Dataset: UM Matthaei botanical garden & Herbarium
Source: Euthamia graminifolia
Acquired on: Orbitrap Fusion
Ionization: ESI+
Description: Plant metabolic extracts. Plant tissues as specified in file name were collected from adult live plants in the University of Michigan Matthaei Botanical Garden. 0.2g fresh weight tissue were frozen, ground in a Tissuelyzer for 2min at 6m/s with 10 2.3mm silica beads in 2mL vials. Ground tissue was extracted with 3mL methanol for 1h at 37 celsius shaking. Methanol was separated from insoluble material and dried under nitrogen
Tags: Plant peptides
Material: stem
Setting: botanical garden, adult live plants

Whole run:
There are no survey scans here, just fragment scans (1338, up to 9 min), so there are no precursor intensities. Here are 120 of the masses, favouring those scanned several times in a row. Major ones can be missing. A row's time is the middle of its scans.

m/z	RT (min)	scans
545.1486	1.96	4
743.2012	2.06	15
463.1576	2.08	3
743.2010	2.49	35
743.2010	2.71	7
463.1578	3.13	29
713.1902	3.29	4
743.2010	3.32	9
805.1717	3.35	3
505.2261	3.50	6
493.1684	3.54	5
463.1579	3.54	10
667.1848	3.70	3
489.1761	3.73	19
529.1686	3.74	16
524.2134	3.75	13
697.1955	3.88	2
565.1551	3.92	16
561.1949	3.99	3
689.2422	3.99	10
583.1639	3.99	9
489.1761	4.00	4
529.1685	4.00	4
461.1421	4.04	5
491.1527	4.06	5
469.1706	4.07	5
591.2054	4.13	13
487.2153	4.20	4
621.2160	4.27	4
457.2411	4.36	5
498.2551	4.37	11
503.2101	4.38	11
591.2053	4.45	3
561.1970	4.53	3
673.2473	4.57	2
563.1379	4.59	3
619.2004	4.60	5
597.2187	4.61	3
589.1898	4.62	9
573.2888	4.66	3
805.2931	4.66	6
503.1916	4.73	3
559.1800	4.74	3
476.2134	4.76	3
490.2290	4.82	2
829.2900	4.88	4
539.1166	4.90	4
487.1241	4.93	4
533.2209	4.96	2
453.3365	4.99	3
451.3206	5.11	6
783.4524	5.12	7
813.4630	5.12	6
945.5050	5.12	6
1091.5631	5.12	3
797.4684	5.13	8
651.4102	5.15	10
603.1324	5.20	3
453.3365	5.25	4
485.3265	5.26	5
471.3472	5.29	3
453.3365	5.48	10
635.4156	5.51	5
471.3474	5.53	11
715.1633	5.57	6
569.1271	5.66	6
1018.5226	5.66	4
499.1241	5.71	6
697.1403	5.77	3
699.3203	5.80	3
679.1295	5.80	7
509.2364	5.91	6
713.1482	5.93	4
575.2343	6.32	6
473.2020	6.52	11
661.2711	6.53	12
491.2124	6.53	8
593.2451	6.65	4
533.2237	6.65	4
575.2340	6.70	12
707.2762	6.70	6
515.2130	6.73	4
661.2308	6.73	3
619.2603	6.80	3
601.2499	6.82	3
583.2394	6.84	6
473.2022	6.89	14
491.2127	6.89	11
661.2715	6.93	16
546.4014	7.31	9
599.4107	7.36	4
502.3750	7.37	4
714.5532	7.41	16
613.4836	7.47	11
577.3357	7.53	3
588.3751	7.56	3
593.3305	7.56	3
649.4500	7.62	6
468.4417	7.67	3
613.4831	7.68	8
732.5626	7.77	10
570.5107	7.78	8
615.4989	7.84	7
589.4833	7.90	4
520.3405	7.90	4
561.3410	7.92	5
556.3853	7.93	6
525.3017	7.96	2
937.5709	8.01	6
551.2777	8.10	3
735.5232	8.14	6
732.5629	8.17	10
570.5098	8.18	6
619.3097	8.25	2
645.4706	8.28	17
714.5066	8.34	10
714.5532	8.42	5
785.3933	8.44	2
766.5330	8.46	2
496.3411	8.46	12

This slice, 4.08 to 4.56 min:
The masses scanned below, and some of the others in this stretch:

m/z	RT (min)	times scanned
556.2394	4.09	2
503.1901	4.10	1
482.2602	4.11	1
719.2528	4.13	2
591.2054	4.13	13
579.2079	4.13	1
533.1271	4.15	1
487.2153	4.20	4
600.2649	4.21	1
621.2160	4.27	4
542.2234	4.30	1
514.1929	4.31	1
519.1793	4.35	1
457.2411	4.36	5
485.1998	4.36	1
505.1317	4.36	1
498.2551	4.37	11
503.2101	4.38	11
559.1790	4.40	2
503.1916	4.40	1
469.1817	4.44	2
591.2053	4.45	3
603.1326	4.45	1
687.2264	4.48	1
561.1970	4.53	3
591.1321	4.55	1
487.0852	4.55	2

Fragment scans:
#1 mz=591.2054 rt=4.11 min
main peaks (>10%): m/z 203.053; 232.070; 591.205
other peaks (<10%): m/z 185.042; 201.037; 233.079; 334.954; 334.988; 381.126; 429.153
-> Likely formula C27H36O13 ([M+Na]+, ion C27H36NaO13+).
Annotated peaks:
  591.205 precursor
  429.153 C21H26NaO8+ (loss of C6H10O5)
  334.988 C10H7O13+
  233.079 C11H14NaO4+
  232.070 C11H13NaO4+•
  203.053 C6H12NaO6+
  201.037 C6H10NaO6+
  185.042 C6H10NaO5+
Chance of each structure for C27H36O13 [M+Na]+:
  46% Guaiacylglycerol beta-sinapyl ether 7-O-glucoside, COc1cc(C(OC2OC(CO)C(O)C(O)C2O)C(CO)Oc2c(OC)cc(C=CCO)cc2OC)ccc1O
  13% COc1cc(C=CCO)ccc1OC(CO)C(OC1OC(CO)C(O)C(O)C1O)c1cc(OC)c(O)c(OC)c1
  6% Citrusin B, COc1cc(C(O)C(CO)Oc2c(OC)cc(C=CCO)cc2OC)ccc1OC1OC(CO)C(O)C(O)C1O
  35% something else

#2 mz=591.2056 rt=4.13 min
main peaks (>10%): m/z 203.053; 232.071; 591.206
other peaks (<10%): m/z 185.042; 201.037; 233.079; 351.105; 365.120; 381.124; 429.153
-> Likely formula C27H36O13 ([M+Na]+, ion C27H36NaO13+).
Annotated peaks:
  591.206 precursor
  429.153 C21H26NaO8+ (loss of C6H10O5)
  351.105 C15H20NaO8+
  233.079 C11H14NaO4+
  232.071 C11H13NaO4+•
  203.053 C6H12NaO6+
  201.037 C6H10NaO6+
  185.042 C6H10NaO5+
Chance of each structure for C27H36O13 [M+Na]+:
  46% Guaiacylglycerol beta-sinapyl ether 7-O-glucoside, COc1cc(C(OC2OC(CO)C(O)C(O)C2O)C(CO)Oc2c(OC)cc(C=CCO)cc2OC)ccc1O
  13% COc1cc(C=CCO)ccc1OC(CO)C(OC1OC(CO)C(O)C(O)C1O)c1cc(OC)c(O)c(OC)c1
  6% Citrusin B, COc1cc(C(O)C(CO)Oc2c(OC)cc(C=CCO)cc2OC)ccc1OC1OC(CO)C(O)C(O)C1O
  35% something else

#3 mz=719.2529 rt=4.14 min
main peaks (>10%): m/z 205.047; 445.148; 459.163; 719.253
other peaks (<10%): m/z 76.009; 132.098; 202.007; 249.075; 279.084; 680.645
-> Likely formula C33H44O16 ([M+Na]+, ion C33H44NaO16+).
Annotated peaks:
  719.253 precursor
  459.163 C22H28NaO9+
  445.148 C21H26NaO9+
  279.084 C12H16NaO6+
  249.075 C11H14NaO5+
  205.047 C9H10NaO4+
Chance of each structure for C33H44O16 [M+Na]+:
  21% COc1cc(C(O)C(CO)Oc2c(OC)cc(C(O)C(CO)Oc3c(OC)cc(C(O)C(O)CO)cc3OC)cc2OC)cc(OC)c1O (in silico)
  79% something else

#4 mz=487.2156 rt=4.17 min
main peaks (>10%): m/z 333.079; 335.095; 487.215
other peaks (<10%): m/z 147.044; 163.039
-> [M+Na]+ of C21H36O11; a weak lead is C=CC(C)(CCC=C(C)CO)OC1OC(COC2OCC(O)C(O)C2O)C(O)C(O)C1O or something close to it.
Annotated peaks:
  487.215 precursor
  335.095 C11H20NaO10+ (loss of C10H16O)
  333.079 C11H18NaO10+ (loss of C10H18O)
  163.039 C9H7O3+
  147.044 C9H7O2+
Chance of each structure for C21H36O11 [M+Na]+:
  17% C=CC(C)(CCC=C(C)CO)OC1OC(COC2OCC(O)C(O)C2O)C(O)C(O)C1O
  83% something else

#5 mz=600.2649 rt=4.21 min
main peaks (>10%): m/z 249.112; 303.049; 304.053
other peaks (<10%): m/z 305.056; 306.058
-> Likely formula C28H38O13 ([M+NH4]+, ion C28H42NO13+). A better scan would help confirm this.
Annotated peaks:
  249.112 C14H17O4+

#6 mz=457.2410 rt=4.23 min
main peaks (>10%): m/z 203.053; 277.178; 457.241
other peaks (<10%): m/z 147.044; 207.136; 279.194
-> Likely formula C21H38O9 ([M+Na]+, ion C21H38NaO9+).
Annotated peaks:
  457.241 precursor
  279.194 C15H28NaO3+ (loss of C6H10O6)
  277.178 C15H26NaO3+ (loss of C6H12O6)
  207.136 C11H20NaO2+
  203.053 C6H12NaO6+
  147.044 C9H7O2+

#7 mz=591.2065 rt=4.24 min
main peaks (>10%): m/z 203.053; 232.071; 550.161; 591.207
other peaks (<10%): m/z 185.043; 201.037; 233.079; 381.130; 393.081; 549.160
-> Likely formula C27H36O13 ([M+Na]+, ion C27H36NaO13+).
Annotated peaks:
  591.207 precursor
  549.160 C24H30NaO13+ (loss of C3H6)
  393.081 C18H17O10+ (loss of C9H19NaO3)
  381.130 C20H22NaO6+
  233.079 C11H14NaO4+
  232.071 C11H13NaO4+•
  203.053 C6H12NaO6+
  201.037 C6H10NaO6+
  185.043 C6H10NaO5+
Chance of each structure for C27H36O13 [M+Na]+:
  46% Guaiacylglycerol beta-sinapyl ether 7-O-glucoside, COc1cc(C(OC2OC(CO)C(O)C(O)C2O)C(CO)Oc2c(OC)cc(C=CCO)cc2OC)ccc1O
  13% COc1cc(C=CCO)ccc1OC(CO)C(OC1OC(CO)C(O)C(O)C1O)c1cc(OC)c(O)c(OC)c1
  6% Citrusin B, COc1cc(C(O)C(CO)Oc2c(OC)cc(C=CCO)cc2OC)ccc1OC1OC(CO)C(O)C(O)C1O
  35% something else

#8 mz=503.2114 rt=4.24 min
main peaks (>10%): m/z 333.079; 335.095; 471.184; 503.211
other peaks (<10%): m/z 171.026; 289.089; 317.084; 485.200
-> Likely formula C21H36O12 ([M+Na]+, ion C21H36NaO12+).
Annotated peaks:
  503.211 precursor
  485.200 C21H34NaO11+ (loss of H2O)
  471.184 C20H32NaO11+ (loss of CH4O)
  335.095 C11H20NaO10+ (loss of C10H16O2)
  333.079 C11H18NaO10+ (loss of C10H18O2)
  317.084 C11H18NaO9+ (loss of C10H18O3)
  289.089 C10H18NaO8+
  171.026 C5H8NaO5+

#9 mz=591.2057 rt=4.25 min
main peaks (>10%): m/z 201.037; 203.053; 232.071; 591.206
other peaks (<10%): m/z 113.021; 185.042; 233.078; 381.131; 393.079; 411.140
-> Likely formula C27H36O13 ([M+Na]+, ion C27H36NaO13+).
Annotated peaks:
  591.206 precursor
  393.079 C16H18NaO10+ (loss of C11H18O3)
  381.131 C20H22NaO6+
  233.078 C11H14NaO4+
  232.071 C11H13NaO4+•
  203.053 C6H12NaO6+
  201.037 C6H10NaO6+
  185.042 C6H10NaO5+
  113.021 C3H6NaO3+
Chance of each structure for C27H36O13 [M+Na]+:
  46% Guaiacylglycerol beta-sinapyl ether 7-O-glucoside, COc1cc(C(OC2OC(CO)C(O)C(O)C2O)C(CO)Oc2c(OC)cc(C=CCO)cc2OC)ccc1O
  13% COc1cc(C=CCO)ccc1OC(CO)C(OC1OC(CO)C(O)C(O)C1O)c1cc(OC)c(O)c(OC)c1
  6% Citrusin B, COc1cc(C(O)C(CO)Oc2c(OC)cc(C=CCO)cc2OC)ccc1OC1OC(CO)C(O)C(O)C1O
  35% something else

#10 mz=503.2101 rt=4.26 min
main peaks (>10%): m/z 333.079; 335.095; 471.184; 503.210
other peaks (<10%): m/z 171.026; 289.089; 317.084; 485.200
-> Likely formula C21H36O12 ([M+Na]+, ion C21H36NaO12+).
Annotated peaks:
  503.210 precursor
  485.200 C21H34NaO11+ (loss of H2O)
  471.184 C20H32NaO11+ (loss of CH4O)
  335.095 C11H20NaO10+ (loss of C10H16O2)
  333.079 C11H18NaO10+ (loss of C10H18O2)
  317.084 C11H18NaO9+ (loss of C10H18O3)
  289.089 C10H18NaO8+
  171.026 C5H8NaO5+

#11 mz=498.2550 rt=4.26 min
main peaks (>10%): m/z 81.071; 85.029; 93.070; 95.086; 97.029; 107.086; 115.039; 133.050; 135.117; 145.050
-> Elutes with scan 8, and together they fit one molecule, C21H36O12, as [M+Na]+ there and [M+NH4]+ here. The ion is then C21H40NO12+.
Annotated peaks:
  145.050 C6H9O4+
  135.117 C10H15+
  133.050 C5H9O4+
  115.039 C5H7O3+
  107.086 C8H11+
  97.029 C5H5O2+
  95.086 C7H11+
  93.070 C7H9+
  85.029 C4H5O2+
  81.071 C6H9+

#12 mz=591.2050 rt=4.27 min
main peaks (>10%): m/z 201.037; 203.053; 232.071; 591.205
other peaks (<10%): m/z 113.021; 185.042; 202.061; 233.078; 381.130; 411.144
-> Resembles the [M+Na]+ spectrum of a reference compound (COc1ccc(C(OC2OC(CO)C(O)C(O)C2O)C(CO)Oc2ccc(C=CCO)cc2OC)cc1O, m/z 561.1942); the precursor differs by +CH2O. 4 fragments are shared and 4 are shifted. So [M+Na]+ of C27H36O13. The link is tentative.
Annotated peaks:
  591.205 precursor
  381.130 C20H22NaO6+
  232.071 C11H13NaO4+•
  203.053 C6H12NaO6+
  201.037 C6H10NaO6+
  185.042 C6H10NaO5+
  113.021 C3H6NaO3+

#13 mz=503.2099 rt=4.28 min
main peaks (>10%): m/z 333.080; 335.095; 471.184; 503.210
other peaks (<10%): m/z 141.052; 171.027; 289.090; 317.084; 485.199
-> Likely formula C21H36O12 ([M+Na]+, ion C21H36NaO12+).
Annotated peaks:
  503.210 precursor
  485.199 C21H34NaO11+ (loss of H2O)
  471.184 C20H32NaO11+ (loss of CH4O)
  335.095 C11H20NaO10+ (loss of C10H16O2)
  333.080 C11H18NaO10+ (loss of C10H18O2)
  317.084 C11H18NaO9+ (loss of C10H18O3)
  289.090 C10H18NaO8+
  171.027 C5H8NaO5+
  141.052 C5H10NaO3+

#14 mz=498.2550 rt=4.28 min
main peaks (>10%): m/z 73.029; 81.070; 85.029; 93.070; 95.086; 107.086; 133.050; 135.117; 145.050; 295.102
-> Appears at about the same time as scan 8, and the two masses fit one molecule, C21H36O12, as [M+Na]+ there and [M+NH4]+ here. So this ion is probably C21H40NO12+.
Annotated peaks:
  295.102 C11H19O9+
  145.050 C6H9O4+
  135.117 C10H15+
  133.050 C5H9O4+
  107.086 C8H11+
  95.086 C7H11+
  93.070 C7H9+
  85.029 C4H5O2+
  81.070 C6H9+
  73.029 C3H5O2+

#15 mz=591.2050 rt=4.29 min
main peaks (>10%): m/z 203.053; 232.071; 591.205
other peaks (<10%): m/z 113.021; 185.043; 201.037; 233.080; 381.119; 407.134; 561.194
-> Likely formula C27H36O13 ([M+Na]+, ion C27H36NaO13+).
Annotated peaks:
  591.205 precursor
  561.194 C26H34NaO12+ (loss of CH2O)
  407.134 C20H23O9+ (loss of C7H13NaO4)
  381.119 C18H21O9+
  233.080 C11H14NaO4+
  232.071 C11H13NaO4+•
  203.053 C6H12NaO6+
  201.037 C6H10NaO6+
  185.043 C6H10NaO5+
  113.021 C3H6NaO3+
Chance of each structure for C27H36O13 [M+Na]+:
  46% Guaiacylglycerol beta-sinapyl ether 7-O-glucoside, COc1cc(C(OC2OC(CO)C(O)C(O)C2O)C(CO)Oc2c(OC)cc(C=CCO)cc2OC)ccc1O
  13% COc1cc(C=CCO)ccc1OC(CO)C(OC1OC(CO)C(O)C(O)C1O)c1cc(OC)c(O)c(OC)c1
  6% Citrusin B, COc1cc(C(O)C(CO)Oc2c(OC)cc(C=CCO)cc2OC)ccc1OC1OC(CO)C(O)C(O)C1O
  35% something else

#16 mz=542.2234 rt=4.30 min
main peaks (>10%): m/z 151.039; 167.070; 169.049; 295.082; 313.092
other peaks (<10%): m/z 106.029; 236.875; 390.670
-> Best ion formula, uncertain: C25H36NO12+.
Annotated peaks:
  313.092 C14H17O8+
  295.082 C14H15O7+
  169.049 C8H9O4+
  167.070 C9H11O3+
  151.039 C8H7O3+
  106.029 C6H4NO+

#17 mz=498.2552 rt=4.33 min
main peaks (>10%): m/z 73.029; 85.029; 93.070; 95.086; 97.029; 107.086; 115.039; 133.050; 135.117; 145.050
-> Elutes with scan 8, and together they fit one molecule, C21H36O12, as [M+Na]+ there and [M+NH4]+ here. So this ion is probably C21H40NO12+.
Annotated peaks:
  145.050 C6H9O4+
  135.117 C10H15+
  133.050 C5H9O4+
  115.039 C5H7O3+
  107.086 C8H11+
  97.029 C5H5O2+
  95.086 C7H11+
  93.070 C7H9+
  85.029 C4H5O2+
  73.029 C3H5O2+

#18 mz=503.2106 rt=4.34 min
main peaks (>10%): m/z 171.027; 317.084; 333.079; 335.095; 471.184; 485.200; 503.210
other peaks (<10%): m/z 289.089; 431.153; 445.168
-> Likely formula C21H36O12 ([M+Na]+, ion C21H36NaO12+).
Annotated peaks:
  503.210 precursor
  485.200 C21H34NaO11+ (loss of H2O)
  471.184 C20H32NaO11+ (loss of CH4O)
  445.168 C18H30NaO11+ (loss of C3H6O)
  431.153 C17H28NaO11+ (loss of C4H8O)
  335.095 C11H20NaO10+ (loss of C10H16O2)
  333.079 C11H18NaO10+ (loss of C10H18O2)
  317.084 C11H18NaO9+ (loss of C10H18O3)
  289.089 C10H18NaO8+
  171.027 C5H8NaO5+

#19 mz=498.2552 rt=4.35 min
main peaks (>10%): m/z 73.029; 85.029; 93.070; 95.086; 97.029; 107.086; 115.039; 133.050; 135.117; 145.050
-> Elutes with scan 8, and the two masses fit one molecule, C21H36O12, as [M+Na]+ there and [M+NH4]+ here. So this ion is probably C21H40NO12+.
Annotated peaks:
  145.050 C6H9O4+
  135.117 C10H15+
  133.050 C5H9O4+
  115.039 C5H7O3+
  107.086 C8H11+
  97.029 C5H5O2+
  95.086 C7H11+
  93.070 C7H9+
  85.029 C4H5O2+
  73.029 C3H5O2+

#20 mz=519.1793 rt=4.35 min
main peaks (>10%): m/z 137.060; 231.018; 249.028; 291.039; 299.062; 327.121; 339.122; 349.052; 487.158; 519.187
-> Fragments with one fitting formula: 137.060 C8H9O2+.

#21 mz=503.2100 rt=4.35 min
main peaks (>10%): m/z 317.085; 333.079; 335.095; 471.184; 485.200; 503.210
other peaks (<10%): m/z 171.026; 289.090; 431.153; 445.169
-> Likely formula C21H36O12 ([M+Na]+, ion C21H36NaO12+).
Annotated peaks:
  503.210 precursor
  485.200 C21H34NaO11+ (loss of H2O)
  471.184 C20H32NaO11+ (loss of CH4O)
  445.169 C18H30NaO11+ (loss of C3H6O)
  431.153 C17H28NaO11+ (loss of C4H8O)
  335.095 C11H20NaO10+ (loss of C10H16O2)
  333.079 C11H18NaO10+ (loss of C10H18O2)
  317.085 C11H18NaO9+ (loss of C10H18O3)
  289.090 C10H18NaO8+
  171.026 C5H8NaO5+

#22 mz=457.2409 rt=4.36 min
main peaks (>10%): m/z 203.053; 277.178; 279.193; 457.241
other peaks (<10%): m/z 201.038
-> Likely formula C21H38O9 ([M+Na]+, ion C21H38NaO9+).
Annotated peaks:
  457.241 precursor
  279.193 C15H28NaO3+ (loss of C6H10O6)
  277.178 C15H26NaO3+ (loss of C6H12O6)
  203.053 C6H12NaO6+
  201.038 C6H10NaO6+

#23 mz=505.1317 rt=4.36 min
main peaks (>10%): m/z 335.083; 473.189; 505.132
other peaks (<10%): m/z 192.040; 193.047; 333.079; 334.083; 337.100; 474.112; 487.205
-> Best ion formula, uncertain: C22H26NaO12+.

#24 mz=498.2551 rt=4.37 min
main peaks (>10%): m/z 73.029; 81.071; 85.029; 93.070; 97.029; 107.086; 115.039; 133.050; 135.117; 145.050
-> Elutes with scan 8, and together they fit one molecule, C21H36O12, as [M+Na]+ there and [M+NH4]+ here. So this ion is probably C21H40NO12+.
Annotated peaks:
  145.050 C6H9O4+
  135.117 C10H15+
  133.050 C5H9O4+
  115.039 C5H7O3+
  107.086 C8H11+
  97.029 C5H5O2+
  93.070 C7H9+
  85.029 C4H5O2+
  81.071 C6H9+
  73.029 C3H5O2+

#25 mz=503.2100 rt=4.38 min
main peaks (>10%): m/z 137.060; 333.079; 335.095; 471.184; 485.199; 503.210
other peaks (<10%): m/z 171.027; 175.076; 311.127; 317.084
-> Likely formula C21H36O12 ([M+Na]+, ion C21H36NaO12+).
Annotated peaks:
  503.210 precursor
  485.199 C21H34NaO11+ (loss of H2O)
  471.184 C20H32NaO11+ (loss of CH4O)
  335.095 C11H20NaO10+ (loss of C10H16O2)
  333.079 C11H18NaO10+ (loss of C10H18O2)
  175.076 C11H11O2+
  171.027 C5H8NaO5+
  137.060 C8H9O2+

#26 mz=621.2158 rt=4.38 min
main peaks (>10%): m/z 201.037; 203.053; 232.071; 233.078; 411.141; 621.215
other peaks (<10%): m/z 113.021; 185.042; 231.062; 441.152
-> Likely formula C28H38O14 ([M+Na]+, ion C28H38NaO14+).
Annotated peaks:
  621.215 precursor
  441.152 C22H26NaO8+ (loss of C6H12O6)
  411.141 C21H24NaO7+
  233.078 C11H14NaO4+
  232.071 C11H13NaO4+•
  203.053 C6H12NaO6+
  201.037 C6H10NaO6+
  185.042 C6H10NaO5+
  113.021 C3H6NaO3+
Chance of each structure for C28H38O14 [M+Na]+:
  49% COc1cc(C(OC2OC(CO)C(O)C(O)C2O)C(CO)Oc2c(OC)cc(C=CCO)cc2OC)cc(OC)c1O
  10% COc1cc(C(O)C(COC2OC(CO)C(O)C(O)C2O)Oc2c(OC)cc(CC=CO)cc2OC)cc(OC)c1O
  4% COc1cc(C(O)C(COC2C(O)OC(CO)C(O)C2O)Oc2c(OC)cc(C=CCO)cc2OC)cc(OC)c1O
  37% something else

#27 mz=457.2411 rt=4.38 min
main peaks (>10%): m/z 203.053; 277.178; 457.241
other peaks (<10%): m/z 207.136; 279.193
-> Likely formula C21H38O9 ([M+Na]+, ion C21H38NaO9+).
Annotated peaks:
  457.241 precursor
  279.193 C15H28NaO3+ (loss of C6H10O6)
  277.178 C15H26NaO3+ (loss of C6H12O6)
  207.136 C11H20NaO2+
  203.053 C6H12NaO6+

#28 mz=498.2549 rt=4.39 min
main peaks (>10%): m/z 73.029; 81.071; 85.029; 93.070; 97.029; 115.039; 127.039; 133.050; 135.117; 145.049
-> Appears at about the same time as scan 8, and together they fit one molecule, C21H36O12, as [M+Na]+ there and [M+NH4]+ here. That would make the ion C21H40NO12+.
Annotated peaks:
  145.049 C6H9O4+
  135.117 C10H15+
  133.050 C5H9O4+
  127.039 C6H7O3+
  115.039 C5H7O3+
  97.029 C5H5O2+
  93.070 C7H9+
  85.029 C4H5O2+
  81.071 C6H9+
  73.029 C3H5O2+

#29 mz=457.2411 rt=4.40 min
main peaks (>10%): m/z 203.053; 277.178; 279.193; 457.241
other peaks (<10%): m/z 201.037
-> Likely formula C21H38O9 ([M+Na]+, ion C21H38NaO9+).
Annotated peaks:
  457.241 precursor
  279.193 C15H28NaO3+ (loss of C6H10O6)
  277.178 C15H26NaO3+ (loss of C6H12O6)
  203.053 C6H12NaO6+
  201.037 C6H10NaO6+

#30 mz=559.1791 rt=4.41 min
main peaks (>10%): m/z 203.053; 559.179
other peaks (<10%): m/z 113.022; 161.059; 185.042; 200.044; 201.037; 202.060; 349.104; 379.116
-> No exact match. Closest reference: a known compound, COc1ccc(C(OC2OC(CO)C(O)C(O)C2O)C(CO)Oc2ccc(C=CCO)cc2OC)cc1O ([M+Na]+ 561.1942), shifted by -2.0157 (-H2). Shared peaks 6, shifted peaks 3. That gives C26H32O12 ([M+Na]+). The link is tentative.
Annotated peaks:
  559.179 precursor
  379.116 C20H20NaO6+ (loss of C6H12O6)
  349.104 C19H18NaO5+
  203.053 C6H12NaO6+
  202.060 C10H11NaO3+•
  201.037 C6H10NaO6+
  185.042 C6H10NaO5+
  161.059 C10H9O2+
  113.022 C3H6NaO3+

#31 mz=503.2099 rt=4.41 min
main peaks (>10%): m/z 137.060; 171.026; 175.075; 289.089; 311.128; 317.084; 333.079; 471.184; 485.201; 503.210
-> Likely formula C21H36O12 ([M+Na]+, ion C21H36NaO12+). A better scan would help confirm this.
Annotated peaks:
  503.210 precursor
  485.201 C21H34NaO11+ (loss of H2O)
  471.184 C20H32NaO11+ (loss of CH4O)
  333.079 C11H18NaO10+ (loss of C10H18O2)
  317.084 C11H18NaO9+ (loss of C10H18O3)
  175.075 C11H11O2+
  171.026 C5H8NaO5+
  137.060 C8H9O2+

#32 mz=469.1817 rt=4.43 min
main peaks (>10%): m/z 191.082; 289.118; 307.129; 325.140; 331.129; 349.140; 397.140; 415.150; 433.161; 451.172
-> Best ion formula, uncertain: C21H29N2O10+.
Annotated peaks:
  451.172 C21H27N2O9+ (loss of H2O)
  433.161 C21H25N2O8+ (loss of 2 H2O)
  415.150 C21H23N2O7+ (loss of 3 H2O)
  397.140 C21H21N2O6+
  349.140 C17H21N2O6+ (loss of C4H8O4)
  331.129 C17H19N2O5+ (loss of C4H10O5)
  325.140 C15H21N2O6+ (loss of C6H8O4)
  307.129 C15H19N2O5+ (loss of C6H10O5)
  289.118 C15H17N2O4+ (loss of C6H12O6)
  191.082 C10H11N2O2+

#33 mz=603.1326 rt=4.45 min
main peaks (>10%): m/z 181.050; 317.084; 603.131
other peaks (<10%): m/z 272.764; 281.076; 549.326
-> Likely formula C26H28O15 ([M+Na]+, ion C26H28NaO15+).
Annotated peaks:
  603.131 precursor
  317.084 C11H18NaO9+
  181.050 C9H9O4+
Chance of each structure for C26H28O15 [M+Na]+:
  26% Kaempferol 3-xylosylglucoside, O=c1c(OC2OC(COC3OC(CO)C(O)C3O)C(O)C(O)C2O)c(-c2ccc(O)cc2)oc2cc(O)cc(O)c12
  4% O=c1cc(-c2ccc(O)cc2OC2OC(COC3OCC(O)C(O)C3O)C(O)C(O)C2O)oc2cc(O)cc(O)c12
  4% O=c1cc(-c2ccc(O)cc2)oc2cc(OC3OC(COC4OCC(O)C(O)C4O)C(O)C(O)C3O)c(O)c(O)c12
  66% something else

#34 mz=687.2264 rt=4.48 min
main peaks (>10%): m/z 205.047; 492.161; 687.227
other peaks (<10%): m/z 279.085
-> Best ion formula, uncertain: C32H40NaO15+.
Annotated peaks:
  687.227 precursor
  492.161 C22H29NaO11+•
  279.085 C12H16NaO6+
  205.047 C9H10NaO4+

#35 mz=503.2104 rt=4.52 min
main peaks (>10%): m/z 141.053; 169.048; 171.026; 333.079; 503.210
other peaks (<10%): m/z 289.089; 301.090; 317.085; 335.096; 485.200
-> Likely formula C21H36O12 ([M+Na]+, ion C21H36NaO12+).
Annotated peaks:
  503.210 precursor
  485.200 C21H34NaO11+ (loss of H2O)
  335.096 C11H20NaO10+ (loss of C10H16O2)
  333.079 C11H18NaO10+ (loss of C10H18O2)
  317.085 C11H18NaO9+ (loss of C10H18O3)
  301.090 C11H18NaO8+
  289.089 C10H18NaO8+
  171.026 C5H8NaO5+
  169.048 C6H10NaO4+
  141.053 C5H10NaO3+

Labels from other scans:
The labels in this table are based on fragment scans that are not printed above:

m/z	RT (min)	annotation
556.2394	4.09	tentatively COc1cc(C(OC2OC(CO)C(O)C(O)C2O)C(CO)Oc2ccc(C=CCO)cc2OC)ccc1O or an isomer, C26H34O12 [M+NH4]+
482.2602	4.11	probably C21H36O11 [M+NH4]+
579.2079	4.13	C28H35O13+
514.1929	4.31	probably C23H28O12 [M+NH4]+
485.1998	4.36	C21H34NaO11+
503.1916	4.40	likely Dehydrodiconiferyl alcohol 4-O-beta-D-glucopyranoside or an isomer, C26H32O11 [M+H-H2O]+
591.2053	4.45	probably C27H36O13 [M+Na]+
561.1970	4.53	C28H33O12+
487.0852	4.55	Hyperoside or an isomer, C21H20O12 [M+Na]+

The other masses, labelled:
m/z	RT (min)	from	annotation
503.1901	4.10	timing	probably [M+H-2H2O]+ of the molecule that gives 556.2394 (C26H34O12)
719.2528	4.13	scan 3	probably C33H44O16 [M+Na]+
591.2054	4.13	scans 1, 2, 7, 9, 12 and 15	probably C27H36O13 [M+Na]+
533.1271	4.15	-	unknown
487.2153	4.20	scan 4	tentatively C=CC(C)(CCC=C(C)CO)OC1OC(COC2OCC(O)C(O)C2O)C(O)C(O)C1O or an isomer, C21H36O11 [M+Na]+
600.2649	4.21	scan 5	probably C28H38O13 [M+NH4]+
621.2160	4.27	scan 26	probably C28H38O14 [M+Na]+
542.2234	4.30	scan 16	tentatively C25H36NO12+
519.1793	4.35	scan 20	unknown
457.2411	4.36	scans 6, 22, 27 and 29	probably C21H38O9 [M+Na]+
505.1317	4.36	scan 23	tentatively C22H26NaO12+
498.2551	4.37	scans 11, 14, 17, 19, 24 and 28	probably C21H36O12 [M+NH4]+
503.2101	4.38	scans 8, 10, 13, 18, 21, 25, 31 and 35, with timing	probably [M+Na]+ of the molecule that gives 498.2551 (C21H36O12)
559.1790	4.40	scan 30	probably C26H32O12 [M+Na]+
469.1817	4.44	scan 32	tentatively C21H29N2O10+
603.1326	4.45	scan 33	probably C26H28O15 [M+Na]+
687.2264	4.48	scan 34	tentatively C32H40NaO15+
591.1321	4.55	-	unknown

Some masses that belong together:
- At 4.09 min, 2 masses probably come from one molecule, tentatively COc1cc(C(OC2OC(CO)C(O)C(O)C2O)C(CO)Oc2ccc(C=CCO)cc2OC)ccc1O or an isomer (C26H34O12): 556.2394 [M+NH4]+ and 503.1901 [M+H-2H2O]+.
- At 4.37 min, 2 masses probably come from one molecule, C21H36O12: 498.2551 [M+NH4]+ and 503.2101 [M+Na]+.